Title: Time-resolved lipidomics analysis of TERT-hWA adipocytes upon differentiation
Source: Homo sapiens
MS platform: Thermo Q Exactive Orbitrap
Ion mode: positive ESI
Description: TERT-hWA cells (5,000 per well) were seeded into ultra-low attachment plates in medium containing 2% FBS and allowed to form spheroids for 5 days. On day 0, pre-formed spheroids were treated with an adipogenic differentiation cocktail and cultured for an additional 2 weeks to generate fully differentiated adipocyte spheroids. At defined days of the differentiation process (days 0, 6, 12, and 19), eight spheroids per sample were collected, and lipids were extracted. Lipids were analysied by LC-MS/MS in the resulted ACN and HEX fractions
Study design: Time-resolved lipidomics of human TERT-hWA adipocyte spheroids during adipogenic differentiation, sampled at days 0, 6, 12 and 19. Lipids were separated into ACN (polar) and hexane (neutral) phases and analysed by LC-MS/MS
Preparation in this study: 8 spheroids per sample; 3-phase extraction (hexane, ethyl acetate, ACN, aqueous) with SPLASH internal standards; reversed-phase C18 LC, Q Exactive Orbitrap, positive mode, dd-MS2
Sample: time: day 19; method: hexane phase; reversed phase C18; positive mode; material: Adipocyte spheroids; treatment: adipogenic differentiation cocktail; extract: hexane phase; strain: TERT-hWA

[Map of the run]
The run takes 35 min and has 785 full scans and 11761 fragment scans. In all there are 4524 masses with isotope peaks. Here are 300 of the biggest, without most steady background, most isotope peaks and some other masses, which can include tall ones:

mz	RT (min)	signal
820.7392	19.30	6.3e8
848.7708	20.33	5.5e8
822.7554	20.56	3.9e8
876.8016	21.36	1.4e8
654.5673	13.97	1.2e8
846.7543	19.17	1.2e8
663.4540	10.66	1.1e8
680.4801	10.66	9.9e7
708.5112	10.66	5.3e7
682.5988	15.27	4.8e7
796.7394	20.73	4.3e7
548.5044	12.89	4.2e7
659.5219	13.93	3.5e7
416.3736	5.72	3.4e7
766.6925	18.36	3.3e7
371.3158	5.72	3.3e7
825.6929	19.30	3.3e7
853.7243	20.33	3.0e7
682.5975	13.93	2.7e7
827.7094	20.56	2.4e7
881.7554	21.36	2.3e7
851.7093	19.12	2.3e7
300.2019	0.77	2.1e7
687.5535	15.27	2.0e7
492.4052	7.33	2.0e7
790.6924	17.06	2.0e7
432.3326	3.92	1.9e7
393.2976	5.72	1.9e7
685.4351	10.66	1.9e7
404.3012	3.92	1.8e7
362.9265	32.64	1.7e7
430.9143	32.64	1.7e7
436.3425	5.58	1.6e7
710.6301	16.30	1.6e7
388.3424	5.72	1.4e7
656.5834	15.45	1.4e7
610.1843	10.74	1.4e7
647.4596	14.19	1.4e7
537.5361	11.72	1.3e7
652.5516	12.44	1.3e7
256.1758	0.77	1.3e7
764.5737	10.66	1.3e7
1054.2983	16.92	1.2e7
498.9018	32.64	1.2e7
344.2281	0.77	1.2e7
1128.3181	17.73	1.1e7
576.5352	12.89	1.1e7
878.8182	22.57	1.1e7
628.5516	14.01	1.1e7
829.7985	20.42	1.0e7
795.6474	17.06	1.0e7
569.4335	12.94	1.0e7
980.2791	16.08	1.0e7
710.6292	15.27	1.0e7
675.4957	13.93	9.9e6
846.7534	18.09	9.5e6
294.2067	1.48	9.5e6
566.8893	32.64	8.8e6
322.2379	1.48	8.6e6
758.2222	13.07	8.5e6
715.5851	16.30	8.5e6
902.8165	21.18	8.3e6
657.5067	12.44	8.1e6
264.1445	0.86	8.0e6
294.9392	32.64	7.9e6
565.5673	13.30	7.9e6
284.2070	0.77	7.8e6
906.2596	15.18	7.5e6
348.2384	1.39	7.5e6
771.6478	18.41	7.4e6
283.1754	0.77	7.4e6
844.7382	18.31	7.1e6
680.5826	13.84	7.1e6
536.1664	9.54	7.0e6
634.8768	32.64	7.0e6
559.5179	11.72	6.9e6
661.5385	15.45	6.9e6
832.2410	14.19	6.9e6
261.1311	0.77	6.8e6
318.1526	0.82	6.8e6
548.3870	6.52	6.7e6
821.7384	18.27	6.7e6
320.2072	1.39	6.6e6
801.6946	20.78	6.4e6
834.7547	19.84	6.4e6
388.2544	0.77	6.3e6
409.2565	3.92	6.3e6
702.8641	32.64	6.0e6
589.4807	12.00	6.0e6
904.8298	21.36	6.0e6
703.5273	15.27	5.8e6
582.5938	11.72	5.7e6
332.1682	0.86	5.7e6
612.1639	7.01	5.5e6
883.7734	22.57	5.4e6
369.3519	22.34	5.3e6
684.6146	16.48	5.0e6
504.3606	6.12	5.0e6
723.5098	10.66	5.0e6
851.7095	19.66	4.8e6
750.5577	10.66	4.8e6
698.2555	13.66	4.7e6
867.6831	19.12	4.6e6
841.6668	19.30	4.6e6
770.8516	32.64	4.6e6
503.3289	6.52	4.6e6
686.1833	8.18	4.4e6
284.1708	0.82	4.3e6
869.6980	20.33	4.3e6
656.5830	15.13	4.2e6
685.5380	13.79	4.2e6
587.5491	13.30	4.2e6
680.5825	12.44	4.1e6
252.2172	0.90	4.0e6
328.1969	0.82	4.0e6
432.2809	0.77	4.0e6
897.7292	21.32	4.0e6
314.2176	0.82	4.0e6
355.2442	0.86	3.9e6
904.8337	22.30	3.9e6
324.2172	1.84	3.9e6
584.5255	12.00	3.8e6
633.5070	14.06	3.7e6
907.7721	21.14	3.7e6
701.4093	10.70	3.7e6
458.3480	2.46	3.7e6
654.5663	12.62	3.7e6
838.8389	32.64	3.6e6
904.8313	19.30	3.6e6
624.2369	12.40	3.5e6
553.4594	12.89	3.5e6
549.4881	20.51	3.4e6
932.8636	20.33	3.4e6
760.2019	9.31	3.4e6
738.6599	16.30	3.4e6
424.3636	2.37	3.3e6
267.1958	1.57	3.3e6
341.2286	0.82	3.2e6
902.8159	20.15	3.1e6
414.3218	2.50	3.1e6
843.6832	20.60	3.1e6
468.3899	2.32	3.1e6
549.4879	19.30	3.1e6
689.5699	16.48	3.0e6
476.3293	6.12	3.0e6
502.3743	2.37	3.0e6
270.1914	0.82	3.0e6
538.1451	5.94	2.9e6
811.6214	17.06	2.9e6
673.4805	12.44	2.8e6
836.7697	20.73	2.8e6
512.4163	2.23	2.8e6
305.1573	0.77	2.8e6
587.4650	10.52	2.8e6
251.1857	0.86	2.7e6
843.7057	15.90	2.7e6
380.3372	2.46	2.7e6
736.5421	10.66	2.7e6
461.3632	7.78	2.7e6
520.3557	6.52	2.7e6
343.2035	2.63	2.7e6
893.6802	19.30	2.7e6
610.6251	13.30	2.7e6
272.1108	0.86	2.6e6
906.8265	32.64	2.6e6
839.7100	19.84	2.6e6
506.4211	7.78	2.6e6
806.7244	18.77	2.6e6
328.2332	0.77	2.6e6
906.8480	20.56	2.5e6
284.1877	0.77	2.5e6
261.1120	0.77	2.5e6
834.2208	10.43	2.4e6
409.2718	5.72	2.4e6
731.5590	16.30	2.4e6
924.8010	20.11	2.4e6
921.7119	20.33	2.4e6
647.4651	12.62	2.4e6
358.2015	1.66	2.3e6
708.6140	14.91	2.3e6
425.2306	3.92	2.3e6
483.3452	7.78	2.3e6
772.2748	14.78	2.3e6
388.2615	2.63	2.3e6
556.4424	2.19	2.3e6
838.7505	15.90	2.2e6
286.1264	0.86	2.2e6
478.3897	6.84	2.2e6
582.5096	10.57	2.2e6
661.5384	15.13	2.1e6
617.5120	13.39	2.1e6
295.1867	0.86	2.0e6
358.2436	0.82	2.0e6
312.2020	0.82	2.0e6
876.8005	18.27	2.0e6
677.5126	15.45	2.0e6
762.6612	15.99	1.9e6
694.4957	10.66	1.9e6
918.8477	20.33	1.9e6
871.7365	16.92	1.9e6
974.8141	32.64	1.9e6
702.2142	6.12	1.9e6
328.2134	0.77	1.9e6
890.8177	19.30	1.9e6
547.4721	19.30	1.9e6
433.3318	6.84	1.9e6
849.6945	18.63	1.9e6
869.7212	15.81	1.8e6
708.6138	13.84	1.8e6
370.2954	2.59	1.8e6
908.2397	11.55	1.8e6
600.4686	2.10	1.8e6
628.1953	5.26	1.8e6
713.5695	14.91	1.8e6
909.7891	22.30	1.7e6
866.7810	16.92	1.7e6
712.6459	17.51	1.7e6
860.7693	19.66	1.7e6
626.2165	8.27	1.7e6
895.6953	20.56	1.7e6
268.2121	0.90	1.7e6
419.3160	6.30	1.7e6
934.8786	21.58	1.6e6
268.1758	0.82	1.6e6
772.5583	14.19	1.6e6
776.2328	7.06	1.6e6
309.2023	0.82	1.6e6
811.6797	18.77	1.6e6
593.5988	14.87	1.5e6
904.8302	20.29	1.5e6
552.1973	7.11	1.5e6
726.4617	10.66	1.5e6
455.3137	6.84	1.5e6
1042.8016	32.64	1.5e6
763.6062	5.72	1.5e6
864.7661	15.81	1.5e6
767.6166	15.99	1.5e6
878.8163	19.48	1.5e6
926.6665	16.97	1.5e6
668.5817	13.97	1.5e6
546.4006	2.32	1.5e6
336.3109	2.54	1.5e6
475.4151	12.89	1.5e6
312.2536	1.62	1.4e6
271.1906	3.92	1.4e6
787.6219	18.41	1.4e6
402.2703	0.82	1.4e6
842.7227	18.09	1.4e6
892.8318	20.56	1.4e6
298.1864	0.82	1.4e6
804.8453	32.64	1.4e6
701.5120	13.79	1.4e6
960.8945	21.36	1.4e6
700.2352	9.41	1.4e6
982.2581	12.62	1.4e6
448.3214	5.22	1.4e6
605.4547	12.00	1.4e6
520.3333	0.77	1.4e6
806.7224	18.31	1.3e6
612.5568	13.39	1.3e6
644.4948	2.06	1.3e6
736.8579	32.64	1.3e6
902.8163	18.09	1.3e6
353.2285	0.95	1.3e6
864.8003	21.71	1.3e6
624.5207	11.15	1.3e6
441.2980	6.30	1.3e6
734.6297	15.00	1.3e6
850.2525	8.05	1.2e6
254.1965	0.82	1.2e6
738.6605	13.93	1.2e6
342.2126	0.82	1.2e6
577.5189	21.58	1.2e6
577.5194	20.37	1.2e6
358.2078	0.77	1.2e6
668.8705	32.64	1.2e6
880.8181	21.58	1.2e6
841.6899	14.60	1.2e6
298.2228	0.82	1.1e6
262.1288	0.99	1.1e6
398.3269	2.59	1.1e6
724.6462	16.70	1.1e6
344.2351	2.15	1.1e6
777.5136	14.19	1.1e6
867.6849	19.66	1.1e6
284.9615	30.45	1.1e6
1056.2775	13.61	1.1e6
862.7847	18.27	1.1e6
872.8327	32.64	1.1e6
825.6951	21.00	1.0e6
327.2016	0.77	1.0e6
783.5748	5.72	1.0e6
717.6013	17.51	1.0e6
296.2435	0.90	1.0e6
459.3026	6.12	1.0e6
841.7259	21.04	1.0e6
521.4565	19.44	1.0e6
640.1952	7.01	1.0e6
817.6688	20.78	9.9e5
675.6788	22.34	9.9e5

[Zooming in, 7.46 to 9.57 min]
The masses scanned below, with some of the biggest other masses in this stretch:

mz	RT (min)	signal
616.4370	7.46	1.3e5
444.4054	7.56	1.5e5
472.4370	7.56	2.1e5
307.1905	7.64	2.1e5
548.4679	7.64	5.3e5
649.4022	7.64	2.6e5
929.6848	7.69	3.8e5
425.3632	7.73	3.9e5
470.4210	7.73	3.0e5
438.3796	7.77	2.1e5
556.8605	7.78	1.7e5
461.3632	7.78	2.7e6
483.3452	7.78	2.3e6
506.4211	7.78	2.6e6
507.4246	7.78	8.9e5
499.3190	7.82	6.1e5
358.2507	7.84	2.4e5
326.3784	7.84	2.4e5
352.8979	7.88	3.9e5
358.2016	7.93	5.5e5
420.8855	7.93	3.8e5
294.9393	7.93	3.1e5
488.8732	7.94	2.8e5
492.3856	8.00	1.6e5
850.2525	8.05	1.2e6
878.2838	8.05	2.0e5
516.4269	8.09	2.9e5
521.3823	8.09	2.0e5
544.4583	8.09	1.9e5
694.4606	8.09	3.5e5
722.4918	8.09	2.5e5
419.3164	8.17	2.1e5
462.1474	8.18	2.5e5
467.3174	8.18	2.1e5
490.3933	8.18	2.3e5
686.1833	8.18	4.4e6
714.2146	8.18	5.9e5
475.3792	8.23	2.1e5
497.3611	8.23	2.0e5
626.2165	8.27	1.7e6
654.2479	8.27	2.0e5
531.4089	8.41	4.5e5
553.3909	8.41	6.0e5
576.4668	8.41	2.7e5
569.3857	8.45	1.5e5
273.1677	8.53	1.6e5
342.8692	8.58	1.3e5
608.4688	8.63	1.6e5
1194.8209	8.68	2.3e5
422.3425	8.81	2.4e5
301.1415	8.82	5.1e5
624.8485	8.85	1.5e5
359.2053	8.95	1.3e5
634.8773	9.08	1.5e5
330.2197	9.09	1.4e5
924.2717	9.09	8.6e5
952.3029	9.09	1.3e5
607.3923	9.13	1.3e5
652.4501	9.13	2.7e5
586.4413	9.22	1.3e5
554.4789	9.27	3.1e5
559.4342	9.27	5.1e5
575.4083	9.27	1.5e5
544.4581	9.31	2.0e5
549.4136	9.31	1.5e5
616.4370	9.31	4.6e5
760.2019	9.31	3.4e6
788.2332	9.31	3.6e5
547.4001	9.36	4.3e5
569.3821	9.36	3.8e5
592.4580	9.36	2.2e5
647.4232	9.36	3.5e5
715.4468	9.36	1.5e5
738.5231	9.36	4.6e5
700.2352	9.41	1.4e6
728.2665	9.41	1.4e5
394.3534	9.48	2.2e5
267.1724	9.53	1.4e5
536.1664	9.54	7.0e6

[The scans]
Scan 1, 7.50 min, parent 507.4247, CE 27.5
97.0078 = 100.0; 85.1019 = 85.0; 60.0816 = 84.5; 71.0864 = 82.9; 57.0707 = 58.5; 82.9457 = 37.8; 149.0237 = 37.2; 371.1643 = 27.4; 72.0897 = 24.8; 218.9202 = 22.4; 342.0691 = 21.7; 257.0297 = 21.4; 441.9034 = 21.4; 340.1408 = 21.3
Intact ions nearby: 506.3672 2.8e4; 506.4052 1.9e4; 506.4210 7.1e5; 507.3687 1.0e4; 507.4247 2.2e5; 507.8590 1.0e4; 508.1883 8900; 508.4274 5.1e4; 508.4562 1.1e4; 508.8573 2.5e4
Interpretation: Composition C31H56NO4+; not identified further. What was isolated is the M+1 isotope of that ion.

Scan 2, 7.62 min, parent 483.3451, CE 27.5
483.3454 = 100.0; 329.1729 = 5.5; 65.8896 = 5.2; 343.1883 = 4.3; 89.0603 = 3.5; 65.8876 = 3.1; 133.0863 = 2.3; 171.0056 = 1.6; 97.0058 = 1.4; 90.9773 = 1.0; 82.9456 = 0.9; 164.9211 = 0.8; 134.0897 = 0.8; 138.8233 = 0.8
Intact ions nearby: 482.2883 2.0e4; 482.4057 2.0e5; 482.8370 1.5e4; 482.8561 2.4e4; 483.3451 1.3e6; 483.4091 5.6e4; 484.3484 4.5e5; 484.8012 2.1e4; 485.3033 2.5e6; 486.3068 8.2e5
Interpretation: Ion formula probably C29H48NaO4+. A better scan would help confirm this.

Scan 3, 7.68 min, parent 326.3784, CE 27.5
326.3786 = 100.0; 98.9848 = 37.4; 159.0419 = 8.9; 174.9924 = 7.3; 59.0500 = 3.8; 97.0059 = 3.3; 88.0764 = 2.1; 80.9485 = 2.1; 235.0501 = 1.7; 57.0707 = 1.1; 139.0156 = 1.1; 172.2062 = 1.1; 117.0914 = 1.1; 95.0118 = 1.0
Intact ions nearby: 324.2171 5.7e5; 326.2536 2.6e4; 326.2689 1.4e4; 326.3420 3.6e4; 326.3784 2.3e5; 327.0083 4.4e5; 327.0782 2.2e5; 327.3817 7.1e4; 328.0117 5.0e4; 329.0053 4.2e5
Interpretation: Fragments with one fitting formula: 88.0764 C4H10NO+, 59.0500 C3H7O+.

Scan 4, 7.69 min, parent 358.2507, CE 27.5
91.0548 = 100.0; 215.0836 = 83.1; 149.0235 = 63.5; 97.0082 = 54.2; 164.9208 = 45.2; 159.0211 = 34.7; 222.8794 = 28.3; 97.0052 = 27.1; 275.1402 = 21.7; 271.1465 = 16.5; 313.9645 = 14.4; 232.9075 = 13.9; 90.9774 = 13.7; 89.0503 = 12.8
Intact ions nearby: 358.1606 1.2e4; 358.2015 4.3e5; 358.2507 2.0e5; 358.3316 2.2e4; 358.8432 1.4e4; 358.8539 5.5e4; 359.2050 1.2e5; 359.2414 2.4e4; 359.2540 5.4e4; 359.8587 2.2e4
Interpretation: Formula candidates: C19H37NO3P+ 0.27. Fragments with one fitting formula: 91.0548 C7H7+. The spectrum may be mixed.

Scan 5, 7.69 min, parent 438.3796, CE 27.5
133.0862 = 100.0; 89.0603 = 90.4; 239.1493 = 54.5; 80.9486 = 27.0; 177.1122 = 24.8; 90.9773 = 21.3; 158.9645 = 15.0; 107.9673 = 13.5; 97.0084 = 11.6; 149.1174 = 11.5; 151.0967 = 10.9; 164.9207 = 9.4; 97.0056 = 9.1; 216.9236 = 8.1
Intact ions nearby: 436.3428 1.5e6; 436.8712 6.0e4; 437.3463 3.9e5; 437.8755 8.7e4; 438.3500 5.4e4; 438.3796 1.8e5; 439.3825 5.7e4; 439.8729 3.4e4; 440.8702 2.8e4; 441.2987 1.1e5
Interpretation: Ion C23H52NO6+, likely [M+NH4]+ of C23H48O6; structure open. Estimated probability 0.88.
Peaks:
- m/z 239.1493 C10H23O6+
- m/z 151.0967 C6H15O4+
- m/z 149.1174 C7H17O3+

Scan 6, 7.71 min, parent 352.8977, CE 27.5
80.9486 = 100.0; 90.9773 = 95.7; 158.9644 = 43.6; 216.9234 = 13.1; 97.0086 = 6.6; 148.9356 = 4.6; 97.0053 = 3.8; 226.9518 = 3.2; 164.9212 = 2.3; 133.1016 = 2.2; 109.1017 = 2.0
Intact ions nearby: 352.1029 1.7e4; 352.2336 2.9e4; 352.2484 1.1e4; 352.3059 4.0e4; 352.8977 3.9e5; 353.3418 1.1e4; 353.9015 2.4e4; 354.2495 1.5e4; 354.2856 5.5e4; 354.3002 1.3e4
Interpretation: Likely inorganic or metal-containing ion. Estimated probability 0.80.

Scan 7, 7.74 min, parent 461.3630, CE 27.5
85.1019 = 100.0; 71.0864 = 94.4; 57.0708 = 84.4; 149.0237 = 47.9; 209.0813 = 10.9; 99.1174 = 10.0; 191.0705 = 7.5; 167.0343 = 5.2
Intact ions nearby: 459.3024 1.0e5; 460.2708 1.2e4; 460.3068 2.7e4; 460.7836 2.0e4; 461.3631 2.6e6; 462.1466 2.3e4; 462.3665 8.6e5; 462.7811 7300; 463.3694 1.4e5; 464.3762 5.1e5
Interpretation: Comes out with scan 2, and the two masses fit one molecule, C29H48O4, as [M+Na]+ there and [M+H]+ here. Tentatively CC(C)CCCCCCCCOC(=O)c1ccccc1C(=O)OCCCCCCCC(C)C or a related isomer (C29H48O4, [M+H]+). Estimated probability 0.51.
Peaks:
- m/z 209.0813 C11H13O4+
- m/z 191.0705 C11H11O3+
- m/z 167.0343 C8H7O4+
- m/z 149.0237 C8H5O3+
- m/z 99.1174 C7H15+
- m/z 85.1019 C6H13+
- m/z 71.0864 C5H11+
- m/z 57.0708 C4H9+
Ranked candidates for C29H48O4 [M+H]+:
- CC(C)CCCCCCCCOC(=O)c1ccccc1C(=O)OCCCCCCCC(C)C, p=0.16
- 1-O-decyl 2-O-undecyl benzene-1,2-dicarboxylate, CCCCCCCCCCCOC(=O)c1ccccc1C(=O)OCCCCCCCCCC, p=0.08
- CC(C)CCCCCCCCCCOC(=O)c1ccccc1C(=O)OCCCCCC(C)C, p=0.05
- 1-O-decyl 2-O-(9-methyldecyl) benzene-1,2-dicarboxylate, CCCCCCCCCCOC(=O)c1ccccc1C(=O)OCCCCCCCCC(C)C, p=0.04
- 2-O-(8-methylnonyl) 1-O-undecyl benzene-1,2-dicarboxylate, CCCCCCCCCCCOC(=O)c1ccccc1C(=O)OCCCCCCCC(C)C, p=0.03
- other, p=0.64

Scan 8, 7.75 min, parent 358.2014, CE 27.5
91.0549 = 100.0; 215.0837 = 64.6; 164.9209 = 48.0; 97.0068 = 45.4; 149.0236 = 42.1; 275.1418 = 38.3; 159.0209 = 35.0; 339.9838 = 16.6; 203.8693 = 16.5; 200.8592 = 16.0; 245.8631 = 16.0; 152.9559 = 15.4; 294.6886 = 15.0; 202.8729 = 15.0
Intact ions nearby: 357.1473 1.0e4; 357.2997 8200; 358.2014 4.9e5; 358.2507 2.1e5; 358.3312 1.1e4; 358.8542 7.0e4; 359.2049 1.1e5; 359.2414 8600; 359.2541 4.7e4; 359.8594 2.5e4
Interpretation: Ion formula probably C21H28NO4+. This spectrum alone may not be enough to confirm it. Much of the strong signal is not assigned to this ion.

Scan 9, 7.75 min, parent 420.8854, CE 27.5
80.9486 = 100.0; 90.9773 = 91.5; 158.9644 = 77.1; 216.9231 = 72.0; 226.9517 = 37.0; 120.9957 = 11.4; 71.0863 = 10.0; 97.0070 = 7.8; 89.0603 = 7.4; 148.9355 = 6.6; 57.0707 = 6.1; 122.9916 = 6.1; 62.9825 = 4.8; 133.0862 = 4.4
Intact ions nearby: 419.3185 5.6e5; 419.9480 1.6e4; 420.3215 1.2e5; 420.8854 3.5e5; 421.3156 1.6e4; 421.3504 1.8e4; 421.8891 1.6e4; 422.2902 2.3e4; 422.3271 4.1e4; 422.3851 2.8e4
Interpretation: Likely inorganic or metal-containing ion. Estimated probability 0.80.

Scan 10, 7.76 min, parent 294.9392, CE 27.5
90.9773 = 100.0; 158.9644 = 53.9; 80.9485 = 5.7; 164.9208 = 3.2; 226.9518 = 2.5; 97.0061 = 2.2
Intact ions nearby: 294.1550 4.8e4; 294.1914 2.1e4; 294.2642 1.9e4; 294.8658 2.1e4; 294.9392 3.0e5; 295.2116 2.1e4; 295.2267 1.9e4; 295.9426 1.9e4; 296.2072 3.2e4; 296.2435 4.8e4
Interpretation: Likely salt cluster ion. Estimated probability 0.80.

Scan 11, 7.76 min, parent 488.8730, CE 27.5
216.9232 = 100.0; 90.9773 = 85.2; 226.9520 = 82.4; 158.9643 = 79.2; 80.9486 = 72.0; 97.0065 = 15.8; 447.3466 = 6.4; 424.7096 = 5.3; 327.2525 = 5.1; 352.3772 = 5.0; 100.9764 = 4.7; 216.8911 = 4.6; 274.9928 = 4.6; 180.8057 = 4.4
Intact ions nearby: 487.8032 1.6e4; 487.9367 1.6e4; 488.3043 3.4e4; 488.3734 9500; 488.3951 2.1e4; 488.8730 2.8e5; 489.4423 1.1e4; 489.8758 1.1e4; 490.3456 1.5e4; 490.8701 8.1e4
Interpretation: Likely inorganic or metal-containing ion. Estimated probability 0.80.

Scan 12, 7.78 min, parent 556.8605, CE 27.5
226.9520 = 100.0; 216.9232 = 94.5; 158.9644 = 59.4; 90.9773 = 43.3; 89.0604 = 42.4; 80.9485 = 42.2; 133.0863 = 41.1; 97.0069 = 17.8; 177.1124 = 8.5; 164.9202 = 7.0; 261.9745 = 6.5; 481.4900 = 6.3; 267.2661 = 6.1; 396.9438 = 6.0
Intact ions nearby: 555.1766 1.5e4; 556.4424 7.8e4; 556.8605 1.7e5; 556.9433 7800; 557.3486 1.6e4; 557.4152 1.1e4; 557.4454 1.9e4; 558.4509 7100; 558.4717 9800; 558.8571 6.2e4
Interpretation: Likely inorganic or metal-containing ion. Estimated probability 0.80.

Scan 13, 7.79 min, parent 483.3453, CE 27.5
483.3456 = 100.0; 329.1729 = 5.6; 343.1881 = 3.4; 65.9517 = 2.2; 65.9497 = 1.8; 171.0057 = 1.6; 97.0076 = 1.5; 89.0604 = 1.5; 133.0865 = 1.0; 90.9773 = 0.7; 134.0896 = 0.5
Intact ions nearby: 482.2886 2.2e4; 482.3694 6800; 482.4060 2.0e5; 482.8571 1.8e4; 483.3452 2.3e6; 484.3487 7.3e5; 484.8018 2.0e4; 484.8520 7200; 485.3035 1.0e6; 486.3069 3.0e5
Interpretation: Comes out with scan 7, and the two masses fit one molecule, C29H48O4, as [M+H]+ there and [M+Na]+ here. Without that clue: Tentatively 1-O-decyl 2-O-(9-methyldecyl) benzene-1,2-dicarboxylate, CCCCCCCCCCOC(=O)c1ccccc1C(=O)OCCCCCCCCC(C)C or a related isomer (C29H48O4, [M+Na]+). Estimated probability 0.52.
Peaks:
- m/z 483.3456 precursor
- m/z 343.1881 C19H28NaO4+
- m/z 329.1729 C18H26NaO4+

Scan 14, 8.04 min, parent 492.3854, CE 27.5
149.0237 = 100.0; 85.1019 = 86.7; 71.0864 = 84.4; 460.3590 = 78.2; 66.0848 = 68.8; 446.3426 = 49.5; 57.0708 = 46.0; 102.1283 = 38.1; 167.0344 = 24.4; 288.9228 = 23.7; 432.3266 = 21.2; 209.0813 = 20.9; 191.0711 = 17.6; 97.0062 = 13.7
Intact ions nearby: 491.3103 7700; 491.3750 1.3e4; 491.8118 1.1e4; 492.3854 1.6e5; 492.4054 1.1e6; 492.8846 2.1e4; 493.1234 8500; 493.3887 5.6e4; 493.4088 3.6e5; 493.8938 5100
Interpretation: Fragments with one fitting formula: 102.1283 C6H16N+, 85.1019 C6H13+, 71.0864 C5H11+. The spectrum may be mixed.

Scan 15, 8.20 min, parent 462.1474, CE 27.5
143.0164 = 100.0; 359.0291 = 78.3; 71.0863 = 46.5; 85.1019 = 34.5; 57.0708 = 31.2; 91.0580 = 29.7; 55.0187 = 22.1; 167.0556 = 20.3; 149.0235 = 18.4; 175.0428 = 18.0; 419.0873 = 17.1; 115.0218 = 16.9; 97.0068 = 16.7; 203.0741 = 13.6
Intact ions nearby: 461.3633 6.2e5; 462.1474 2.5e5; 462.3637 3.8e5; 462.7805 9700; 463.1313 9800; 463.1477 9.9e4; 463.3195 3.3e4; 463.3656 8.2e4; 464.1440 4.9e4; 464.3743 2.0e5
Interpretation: Fragments with one fitting formula: 85.1019 C6H13+, 71.0863 C5H11+. The spectrum may be mixed.

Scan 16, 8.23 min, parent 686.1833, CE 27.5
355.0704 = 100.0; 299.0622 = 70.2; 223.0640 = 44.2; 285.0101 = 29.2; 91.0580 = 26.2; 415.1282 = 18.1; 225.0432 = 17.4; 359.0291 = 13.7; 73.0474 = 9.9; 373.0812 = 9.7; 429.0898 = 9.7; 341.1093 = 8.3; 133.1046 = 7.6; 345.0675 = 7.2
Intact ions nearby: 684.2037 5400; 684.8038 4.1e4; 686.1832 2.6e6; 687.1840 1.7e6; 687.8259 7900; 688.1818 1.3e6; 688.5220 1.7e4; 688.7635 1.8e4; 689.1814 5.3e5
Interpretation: Likely siloxane background ion. Estimated probability 0.95.

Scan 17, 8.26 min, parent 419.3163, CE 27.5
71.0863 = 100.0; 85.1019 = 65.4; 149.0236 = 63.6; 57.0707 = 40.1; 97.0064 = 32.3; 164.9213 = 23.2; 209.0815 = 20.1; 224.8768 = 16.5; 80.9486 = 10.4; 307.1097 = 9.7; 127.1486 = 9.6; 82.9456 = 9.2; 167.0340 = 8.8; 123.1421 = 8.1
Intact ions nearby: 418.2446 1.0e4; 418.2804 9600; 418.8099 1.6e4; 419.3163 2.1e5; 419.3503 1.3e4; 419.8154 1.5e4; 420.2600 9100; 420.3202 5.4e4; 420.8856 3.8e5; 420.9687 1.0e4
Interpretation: Ion formula probably C26H43O4+. Another ion of the same compound would help confirm this. Estimated probability 0.88.
Peaks:
- m/z 209.0815 C11H13O4+
- m/z 167.0340 C8H7O4+
- m/z 149.0236 C8H5O3+
- m/z 127.1486 C9H19+
- m/z 85.1019 C6H13+
- m/z 71.0863 C5H11+
- m/z 57.0707 C4H9+

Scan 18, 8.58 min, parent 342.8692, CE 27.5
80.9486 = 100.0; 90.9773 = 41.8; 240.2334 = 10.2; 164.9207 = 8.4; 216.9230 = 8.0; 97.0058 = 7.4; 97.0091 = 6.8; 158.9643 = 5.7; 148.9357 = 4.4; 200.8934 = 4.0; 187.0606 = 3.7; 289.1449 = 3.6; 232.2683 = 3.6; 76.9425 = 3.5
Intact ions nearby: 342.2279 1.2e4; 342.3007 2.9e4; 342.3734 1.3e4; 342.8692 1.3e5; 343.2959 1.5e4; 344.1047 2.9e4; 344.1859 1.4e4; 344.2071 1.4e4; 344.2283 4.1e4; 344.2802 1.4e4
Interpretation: Likely inorganic or metal-containing ion. Estimated probability 0.80.

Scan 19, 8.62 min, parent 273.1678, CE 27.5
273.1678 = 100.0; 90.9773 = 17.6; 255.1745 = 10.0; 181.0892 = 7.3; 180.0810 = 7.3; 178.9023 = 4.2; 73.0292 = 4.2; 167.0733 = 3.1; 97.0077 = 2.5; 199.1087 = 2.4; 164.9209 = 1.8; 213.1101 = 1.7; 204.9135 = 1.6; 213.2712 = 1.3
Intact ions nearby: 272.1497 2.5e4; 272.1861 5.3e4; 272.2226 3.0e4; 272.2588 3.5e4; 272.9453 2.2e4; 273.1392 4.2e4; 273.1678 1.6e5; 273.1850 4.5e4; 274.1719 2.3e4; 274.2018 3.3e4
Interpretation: Composition C12H26NaO5+; not identified further. Another ion of the same compound would help confirm this.

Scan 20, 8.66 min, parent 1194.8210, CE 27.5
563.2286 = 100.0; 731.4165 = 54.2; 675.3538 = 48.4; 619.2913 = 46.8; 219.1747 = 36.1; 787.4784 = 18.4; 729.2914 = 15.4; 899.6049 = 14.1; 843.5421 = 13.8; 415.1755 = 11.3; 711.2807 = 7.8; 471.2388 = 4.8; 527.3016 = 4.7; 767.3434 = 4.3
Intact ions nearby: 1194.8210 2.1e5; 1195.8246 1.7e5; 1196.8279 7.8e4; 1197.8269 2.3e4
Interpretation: Ion formula probably C73H112NO12+. Estimated probability 0.35.
Peaks:
- m/z 899.6049 C56H83O9+
- m/z 843.5421 C52H75O9+
- m/z 787.4784 C48H67O9+
- m/z 731.4165 C44H59O9+
- m/z 729.2914 C41H45O12+
- m/z 675.3538 C40H51O9+
- m/z 471.2388 C27H35O7+
- m/z 415.1755 C23H27O7+
- m/z 219.1747 C15H23O+

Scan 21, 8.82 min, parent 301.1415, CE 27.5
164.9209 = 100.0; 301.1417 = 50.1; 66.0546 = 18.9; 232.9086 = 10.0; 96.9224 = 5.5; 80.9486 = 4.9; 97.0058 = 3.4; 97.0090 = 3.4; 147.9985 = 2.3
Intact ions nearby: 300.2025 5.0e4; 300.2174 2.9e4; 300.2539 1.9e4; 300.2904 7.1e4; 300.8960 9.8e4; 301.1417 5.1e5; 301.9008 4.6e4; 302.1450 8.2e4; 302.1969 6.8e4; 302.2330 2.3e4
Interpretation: Composition C16H22NaO4+; not identified further. Another ion of the same compound would help confirm this. Much of the strong signal is not assigned to this ion.

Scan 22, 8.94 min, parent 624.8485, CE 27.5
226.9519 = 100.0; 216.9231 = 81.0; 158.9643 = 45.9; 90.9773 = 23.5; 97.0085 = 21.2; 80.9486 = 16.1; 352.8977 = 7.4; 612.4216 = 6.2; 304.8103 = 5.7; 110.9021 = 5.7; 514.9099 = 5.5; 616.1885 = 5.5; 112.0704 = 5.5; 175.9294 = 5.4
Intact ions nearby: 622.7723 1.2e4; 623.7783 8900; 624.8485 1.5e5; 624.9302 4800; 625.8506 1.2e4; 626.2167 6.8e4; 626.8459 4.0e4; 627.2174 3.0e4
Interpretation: Likely inorganic or metal-containing ion. Estimated probability 0.80.

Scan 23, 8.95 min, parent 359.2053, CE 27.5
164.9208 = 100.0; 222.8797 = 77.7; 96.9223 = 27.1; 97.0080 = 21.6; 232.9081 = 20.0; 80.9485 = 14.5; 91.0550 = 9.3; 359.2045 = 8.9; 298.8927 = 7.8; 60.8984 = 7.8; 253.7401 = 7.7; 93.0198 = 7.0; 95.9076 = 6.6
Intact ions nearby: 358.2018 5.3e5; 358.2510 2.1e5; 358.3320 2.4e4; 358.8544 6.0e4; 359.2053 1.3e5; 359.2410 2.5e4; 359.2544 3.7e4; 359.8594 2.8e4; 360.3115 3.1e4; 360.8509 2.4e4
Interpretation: Ion formula probably C21H28NO4+. What was isolated is the M+1 isotope of that ion. The spectrum may be mixed.

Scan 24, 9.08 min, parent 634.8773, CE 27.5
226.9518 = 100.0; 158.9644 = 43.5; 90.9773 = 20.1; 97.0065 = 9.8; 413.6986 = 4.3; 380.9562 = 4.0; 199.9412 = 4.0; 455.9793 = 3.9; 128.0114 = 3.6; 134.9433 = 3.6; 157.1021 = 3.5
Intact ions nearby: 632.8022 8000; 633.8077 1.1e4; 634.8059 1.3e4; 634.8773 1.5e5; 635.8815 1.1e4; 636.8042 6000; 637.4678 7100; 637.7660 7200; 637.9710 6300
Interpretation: Likely salt cluster ion. Estimated probability 0.80.

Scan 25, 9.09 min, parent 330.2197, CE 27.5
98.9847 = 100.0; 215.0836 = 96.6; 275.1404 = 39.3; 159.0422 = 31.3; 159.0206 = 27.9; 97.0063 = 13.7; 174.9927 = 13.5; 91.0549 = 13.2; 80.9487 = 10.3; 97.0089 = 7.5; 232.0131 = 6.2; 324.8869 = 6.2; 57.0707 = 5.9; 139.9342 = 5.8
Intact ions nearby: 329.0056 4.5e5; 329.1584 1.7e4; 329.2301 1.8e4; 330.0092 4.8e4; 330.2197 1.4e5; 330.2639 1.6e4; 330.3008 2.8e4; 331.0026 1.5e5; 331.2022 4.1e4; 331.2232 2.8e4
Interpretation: Fragments with one fitting formula: 91.0549 C7H7+, 57.0707 C4H9+.

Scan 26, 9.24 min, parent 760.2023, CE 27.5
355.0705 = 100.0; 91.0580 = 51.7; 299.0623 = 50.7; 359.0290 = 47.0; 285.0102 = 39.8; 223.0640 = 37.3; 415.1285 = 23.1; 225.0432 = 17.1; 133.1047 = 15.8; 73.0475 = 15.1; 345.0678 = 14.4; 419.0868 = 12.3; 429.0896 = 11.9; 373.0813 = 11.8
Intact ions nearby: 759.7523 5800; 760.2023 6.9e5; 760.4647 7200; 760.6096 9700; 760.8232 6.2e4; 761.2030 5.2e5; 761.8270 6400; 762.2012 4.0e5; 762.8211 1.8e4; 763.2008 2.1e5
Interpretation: Likely siloxane background ion. Estimated probability 0.95.

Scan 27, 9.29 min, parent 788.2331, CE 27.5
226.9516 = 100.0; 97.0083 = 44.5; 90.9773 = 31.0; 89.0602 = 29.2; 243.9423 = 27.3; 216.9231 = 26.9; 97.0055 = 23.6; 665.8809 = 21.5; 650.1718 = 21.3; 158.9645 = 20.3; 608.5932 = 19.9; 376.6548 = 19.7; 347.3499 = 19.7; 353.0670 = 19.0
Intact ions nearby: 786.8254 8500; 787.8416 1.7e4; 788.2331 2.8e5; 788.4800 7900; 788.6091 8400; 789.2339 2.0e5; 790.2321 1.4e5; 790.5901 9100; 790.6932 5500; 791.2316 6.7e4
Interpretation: Fragments with one fitting formula: 89.0602 C4H9O2+.

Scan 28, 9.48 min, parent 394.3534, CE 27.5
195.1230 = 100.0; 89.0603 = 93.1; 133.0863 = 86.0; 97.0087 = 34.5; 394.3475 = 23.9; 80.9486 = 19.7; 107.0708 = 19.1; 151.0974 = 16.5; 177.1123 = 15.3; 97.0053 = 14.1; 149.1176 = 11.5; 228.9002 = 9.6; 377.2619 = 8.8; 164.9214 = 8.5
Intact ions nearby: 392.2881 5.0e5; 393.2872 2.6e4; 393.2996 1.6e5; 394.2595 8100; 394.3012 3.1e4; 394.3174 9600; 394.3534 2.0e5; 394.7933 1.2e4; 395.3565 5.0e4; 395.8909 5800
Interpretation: Ion C21H48NO5+, likely [M+NH4]+ of C21H44O5; structure open. Estimated probability 0.90.
Peaks:
- m/z 195.1230 C8H19O5+
- m/z 151.0974 C6H15O4+
- m/z 149.1176 C7H17O3+
- m/z 107.0708 C4H11O3+
Ranked candidates for C21H44O5 [M+NH4]+:
- 2-[2-[2-(2-tridecoxyethoxy)ethoxy]ethoxy]ethanol, CCCCCCCCCCCCCOCCOCCOCCOCCO, p=0.23
- CCCCCCCCCCCC(C)OCCOCCOCCOCCO (in silico), p=0.04
- other, p=0.73

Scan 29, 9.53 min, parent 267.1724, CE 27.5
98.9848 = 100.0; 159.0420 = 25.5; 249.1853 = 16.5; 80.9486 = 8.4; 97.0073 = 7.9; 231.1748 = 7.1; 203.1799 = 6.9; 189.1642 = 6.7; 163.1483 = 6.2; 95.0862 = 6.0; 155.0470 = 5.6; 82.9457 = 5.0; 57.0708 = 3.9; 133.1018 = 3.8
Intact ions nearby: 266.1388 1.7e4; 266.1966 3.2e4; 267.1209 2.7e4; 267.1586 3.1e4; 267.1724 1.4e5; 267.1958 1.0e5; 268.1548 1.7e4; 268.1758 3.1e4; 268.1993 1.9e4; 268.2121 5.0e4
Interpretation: Tentatively Tributyl phosphate, CCCCOP(=O)(OCCCC)OCCCC or a related isomer (C12H27O4P, [M+H]+). Estimated probability 0.70. The spectrum may be mixed.
Peaks:
- m/z 163.1483 C12H19+
- m/z 155.0470 C4H12O4P+
- m/z 98.9848 H4O4P+
- m/z 95.0862 C7H11+
Ranked candidates for C12H27O4P [M+H]+:
- Tributyl phosphate, CCCCOP(=O)(OCCCC)OCCCC, p=0.37
- Triisobutyl phosphate, CC(C)COP(=O)(OCC(C)C)OCC(C)C, p=0.04
- other, p=0.59

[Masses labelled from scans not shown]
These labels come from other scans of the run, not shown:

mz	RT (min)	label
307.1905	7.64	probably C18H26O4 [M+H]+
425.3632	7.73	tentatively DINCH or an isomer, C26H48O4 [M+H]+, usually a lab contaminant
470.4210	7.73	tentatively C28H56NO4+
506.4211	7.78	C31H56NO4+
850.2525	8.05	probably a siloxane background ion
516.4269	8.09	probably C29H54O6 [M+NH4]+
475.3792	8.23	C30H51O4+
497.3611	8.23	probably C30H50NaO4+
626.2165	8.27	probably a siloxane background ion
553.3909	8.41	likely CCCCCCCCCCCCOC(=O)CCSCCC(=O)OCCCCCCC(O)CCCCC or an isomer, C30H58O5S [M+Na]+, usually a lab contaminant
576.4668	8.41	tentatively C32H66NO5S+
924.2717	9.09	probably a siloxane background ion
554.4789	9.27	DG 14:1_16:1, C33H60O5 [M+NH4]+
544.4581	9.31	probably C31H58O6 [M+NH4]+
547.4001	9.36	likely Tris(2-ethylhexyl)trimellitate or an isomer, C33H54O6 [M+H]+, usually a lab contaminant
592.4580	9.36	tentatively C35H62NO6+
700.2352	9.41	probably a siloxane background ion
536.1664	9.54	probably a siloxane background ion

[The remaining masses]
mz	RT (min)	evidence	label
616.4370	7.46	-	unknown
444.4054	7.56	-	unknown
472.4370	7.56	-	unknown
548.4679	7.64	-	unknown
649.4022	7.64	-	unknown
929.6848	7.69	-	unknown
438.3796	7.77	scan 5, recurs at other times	probably C23H48O6 [M+NH4]+ (perhaps background, or a peak's tail)
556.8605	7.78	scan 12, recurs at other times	probably an inorganic or metal-containing ion (perhaps background, or a peak's tail)
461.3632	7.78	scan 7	tentatively CC(C)CCCCCCCCOC(=O)c1ccccc1C(=O)OCCCCCCCC(C)C or an isomer, C29H48O4 [M+H]+, usually a lab contaminant
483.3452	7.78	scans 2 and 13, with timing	tentatively 1-O-decyl 2-O-(9-methyldecyl) benzene-1,2-dicarboxylate or an isomer, C29H48O4 [M+Na]+, usually a lab contaminant, though it may just be [M+Na]+ of the molecule that gives 461.3632 (C29H48O4), usually a lab contaminant
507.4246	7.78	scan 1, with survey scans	probably an isotope peak of 506.4211
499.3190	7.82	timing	probably [M+K]+ of the molecule that gives 461.3632 (C29H48O4), usually a lab contaminant
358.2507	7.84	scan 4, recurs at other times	unknown (perhaps background, or a peak's tail)
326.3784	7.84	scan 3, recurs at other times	unknown (perhaps background, or a peak's tail)
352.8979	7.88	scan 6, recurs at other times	probably an inorganic or metal-containing ion (perhaps background, or a peak's tail)
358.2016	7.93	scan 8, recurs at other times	tentatively C21H28NO4+ (the spectrum may be mixed) (perhaps background, or a peak's tail)
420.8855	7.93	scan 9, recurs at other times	probably an inorganic or metal-containing ion (perhaps background, or a peak's tail)
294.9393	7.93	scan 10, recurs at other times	probably a salt cluster ion (perhaps background, or a peak's tail)
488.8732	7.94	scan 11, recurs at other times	probably an inorganic or metal-containing ion (perhaps background, or a peak's tail)
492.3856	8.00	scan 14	unknown
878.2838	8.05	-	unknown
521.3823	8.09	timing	probably [M+Na]+ of the molecule that gives 516.4269 (C29H54O6)
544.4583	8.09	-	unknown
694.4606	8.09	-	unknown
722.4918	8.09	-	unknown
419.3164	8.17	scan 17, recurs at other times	tentatively C26H43O4+ (perhaps background, or a peak's tail)
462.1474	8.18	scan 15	unknown
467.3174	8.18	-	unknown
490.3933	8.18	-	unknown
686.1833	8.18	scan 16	probably a siloxane background ion
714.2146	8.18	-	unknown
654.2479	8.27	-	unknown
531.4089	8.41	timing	probably [M+H]+ of the molecule that gives 553.3909 (likely CCCCCCCCCCCCOC(=O)CCSCCC(=O)OCCCCCCC(O)CCCCC or an isomer), usually a lab contaminant
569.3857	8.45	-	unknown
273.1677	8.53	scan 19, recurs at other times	probably C12H26NaO5+ (perhaps background, or a peak's tail)
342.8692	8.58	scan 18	probably an inorganic or metal-containing ion
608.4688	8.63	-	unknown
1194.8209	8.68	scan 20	tentatively C73H112NO12+
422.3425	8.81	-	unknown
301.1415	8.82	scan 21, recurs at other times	probably C16H22NaO4+ (the spectrum may be mixed) (perhaps background, or a peak's tail)
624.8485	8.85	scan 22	probably an inorganic or metal-containing ion
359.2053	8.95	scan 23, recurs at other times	perhaps an isotope peak of C21H28NO4+ (perhaps background, or a peak's tail)
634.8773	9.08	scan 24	probably a salt cluster ion
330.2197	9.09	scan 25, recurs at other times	unknown (perhaps background, or a peak's tail)
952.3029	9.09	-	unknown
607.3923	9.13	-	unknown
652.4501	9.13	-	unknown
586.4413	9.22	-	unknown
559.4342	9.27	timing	probably [M+Na]+ of the molecule that gives 554.4789 (DG 14:1_16:1)
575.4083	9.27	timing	probably [M+K]+ of the molecule that gives 554.4789 (DG 14:1_16:1)
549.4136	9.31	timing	probably [M+Na]+ of the molecule that gives 544.4581 (C31H58O6)
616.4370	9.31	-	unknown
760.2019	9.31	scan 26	probably a siloxane background ion
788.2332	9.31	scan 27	unknown
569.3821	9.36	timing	probably [M+Na]+ of the molecule that gives 547.4001 (likely Tris(2-ethylhexyl)trimellitate or an isomer), usually a lab contaminant
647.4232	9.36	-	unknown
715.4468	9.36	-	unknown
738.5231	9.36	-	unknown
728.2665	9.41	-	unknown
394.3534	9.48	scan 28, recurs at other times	probably C21H44O5 [M+NH4]+ (perhaps background, or a peak's tail)
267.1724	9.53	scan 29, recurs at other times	tentatively Tributyl phosphate or an isomer, C12H27O4P [M+H]+ (the spectrum may be mixed), usually a lab contaminant (perhaps background, or a peak's tail)

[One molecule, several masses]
- At 7.78 min, 2 masses probably come from one molecule, tentatively CC(C)CCCCCCCCOC(=O)c1ccccc1C(=O)OCCCCCCCC(C)C or an isomer (C29H48O4), usually a lab contaminant: 461.3632 [M+H]+ and 499.3190 [M+K]+.
- At 8.09 min, 2 masses probably come from one molecule, C29H54O6: 516.4269 [M+NH4]+ and 521.3823 [M+Na]+.
- At 8.41 min, 2 masses probably come from one molecule, likely CCCCCCCCCCCCOC(=O)CCSCCC(=O)OCCCCCCC(O)CCCCC or an isomer (C30H58O5S), usually a lab contaminant: 553.3909 [M+Na]+ and 531.4089 [M+H]+.
- At 9.27 min, 3 masses probably come from one molecule, DG 14:1_16:1 (C33H60O5): 554.4789 [M+NH4]+, 559.4342 [M+Na]+ and 575.4083 [M+K]+.
- At 9.31 min, 2 masses probably come from one molecule, C31H58O6: 544.4581 [M+NH4]+ and 549.4136 [M+Na]+.
- At 9.36 min, 2 masses probably come from one molecule, likely Tris(2-ethylhexyl)trimellitate or an isomer (C33H54O6), usually a lab contaminant: 547.4001 [M+H]+ and 569.3821 [M+Na]+.